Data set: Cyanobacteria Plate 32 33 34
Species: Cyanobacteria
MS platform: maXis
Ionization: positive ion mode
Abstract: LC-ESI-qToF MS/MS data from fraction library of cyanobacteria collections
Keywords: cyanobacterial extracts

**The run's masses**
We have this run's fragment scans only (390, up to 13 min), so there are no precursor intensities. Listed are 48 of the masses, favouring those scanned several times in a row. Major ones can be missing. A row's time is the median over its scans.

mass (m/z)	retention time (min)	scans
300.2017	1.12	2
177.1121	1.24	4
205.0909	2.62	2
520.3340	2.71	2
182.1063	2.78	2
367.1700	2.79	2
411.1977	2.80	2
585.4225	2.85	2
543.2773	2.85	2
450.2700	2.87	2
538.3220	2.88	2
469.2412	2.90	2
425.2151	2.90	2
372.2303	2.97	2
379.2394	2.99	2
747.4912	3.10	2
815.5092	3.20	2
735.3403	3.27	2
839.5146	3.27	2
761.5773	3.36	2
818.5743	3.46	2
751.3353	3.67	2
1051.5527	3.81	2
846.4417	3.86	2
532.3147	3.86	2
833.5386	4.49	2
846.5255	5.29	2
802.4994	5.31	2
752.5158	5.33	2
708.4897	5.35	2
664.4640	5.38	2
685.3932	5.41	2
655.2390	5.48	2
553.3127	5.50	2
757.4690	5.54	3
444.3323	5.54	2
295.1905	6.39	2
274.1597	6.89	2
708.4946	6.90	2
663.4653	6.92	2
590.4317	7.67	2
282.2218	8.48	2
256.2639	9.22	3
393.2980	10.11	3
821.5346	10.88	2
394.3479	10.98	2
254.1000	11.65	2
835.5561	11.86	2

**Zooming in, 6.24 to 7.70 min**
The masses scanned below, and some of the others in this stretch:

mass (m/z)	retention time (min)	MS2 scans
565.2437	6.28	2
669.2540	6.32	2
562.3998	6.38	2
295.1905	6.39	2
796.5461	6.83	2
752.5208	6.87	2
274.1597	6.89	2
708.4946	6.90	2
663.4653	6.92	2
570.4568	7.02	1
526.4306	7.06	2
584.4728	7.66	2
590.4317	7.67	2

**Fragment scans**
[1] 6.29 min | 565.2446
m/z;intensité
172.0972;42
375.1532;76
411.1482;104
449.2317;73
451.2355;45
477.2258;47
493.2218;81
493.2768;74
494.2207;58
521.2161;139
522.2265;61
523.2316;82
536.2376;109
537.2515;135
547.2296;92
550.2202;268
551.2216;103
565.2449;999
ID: Best ion formula, uncertain: C33H33N4O5+. Estimated probability 0.63. Class: Tetrapyrroles and derivatives.
Peak formulas, by exact mass: m/z 565.2449 C33H33N4O5+ precursor; m/z 550.2202 C32H30N4O5+•; m/z 537.2515 C32H33N4O4+; m/z 523.2316 C31H31N4O4+; m/z 521.2161 C31H29N4O4+; m/z 494.2207 C31H30N2O4+•; m/z 493.2218 C30H29N4O3+; m/z 411.1482 C26H21NO4+•; m/z 172.0972 C8H14NO3+

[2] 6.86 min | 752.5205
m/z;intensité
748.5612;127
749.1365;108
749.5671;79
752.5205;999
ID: Best ion formula, uncertain: C40H76NNaO8P+. This scan alone may not settle the call.

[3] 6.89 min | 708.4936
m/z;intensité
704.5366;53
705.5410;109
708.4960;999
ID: Best ion formula, uncertain: C37H66N5O8+. Another ion of the same compound would help confirm this.

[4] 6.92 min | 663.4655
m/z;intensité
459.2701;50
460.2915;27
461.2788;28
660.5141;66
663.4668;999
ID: Ion formula C33H68NaO11+; adduct and structure open. Another ion of the same compound would help confirm this.

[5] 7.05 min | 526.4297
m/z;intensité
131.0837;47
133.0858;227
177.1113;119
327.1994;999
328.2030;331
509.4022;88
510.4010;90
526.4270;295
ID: Ion C27H60NO8+, likely [M+NH4]+ of C27H56O8; structure open. Estimated probability 0.77.
Peak formulas, by exact mass: m/z 526.4270 C27H60NO8+ precursor; m/z 510.4010 C26H56NO8+; m/z 509.4022 C27H57O8+; m/z 327.1994 C14H31O8+
Ranked candidates for C27H56O8 [M+NH4]+: CCCCCCCCCCCC(C)OCCOCCOCCOCCOCCOCCOCCO (in silico): 0.07; CCCCC(CCCC)(CCCC)OCCOCCOCCOCCOCCOCCOCCO: 0.03; CCCCCCC(CCCCCC)OCCOCCOCCOCCOCCOCCOCCO (in silico): 0.03; CCCCCCCCCCC(CC)OCCOCCOCCOCCOCCOCCOCCO (in silico): 0.03; something else: 0.84

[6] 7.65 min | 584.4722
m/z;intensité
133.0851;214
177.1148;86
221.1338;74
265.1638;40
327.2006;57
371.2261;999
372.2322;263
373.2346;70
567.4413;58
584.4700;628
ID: Ion C30H66NO9+, likely [M+NH4]+ of C30H62O9; structure open. This scan alone may not settle the call. Estimated probability 0.76.
Peak formulas, by exact mass: m/z 584.4700 C30H66NO9+ precursor; m/z 371.2261 C16H35O9+; m/z 327.2006 C14H31O8+; m/z 221.1338 C17H17+; m/z 133.0851 C6H13O3+
Ranked candidates for C30H62O9 [M+NH4]+: CCCCCCCCCCCCCCOCCOCCOCCOCCOCCOCCOCCOCCO: 0.31; CCCCCCCCCCCCC(C)OCCOCCOCCOCCOCCOCCOCCOCCO (in silico): 0.03; something else: 0.66

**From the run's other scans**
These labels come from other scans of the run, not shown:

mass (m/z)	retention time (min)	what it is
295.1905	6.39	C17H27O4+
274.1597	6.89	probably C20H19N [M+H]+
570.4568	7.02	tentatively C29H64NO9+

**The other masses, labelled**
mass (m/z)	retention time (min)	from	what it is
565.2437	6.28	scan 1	tentatively C33H33N4O5+
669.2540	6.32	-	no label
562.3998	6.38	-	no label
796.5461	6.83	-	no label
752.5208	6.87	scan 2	tentatively C40H76NNaO8P+
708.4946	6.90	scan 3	tentatively C37H66N5O8+
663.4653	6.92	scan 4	probably C33H68NaO11+
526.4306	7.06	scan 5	probably C27H56O8 [M+NH4]+
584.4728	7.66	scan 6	probably C30H62O9 [M+NH4]+
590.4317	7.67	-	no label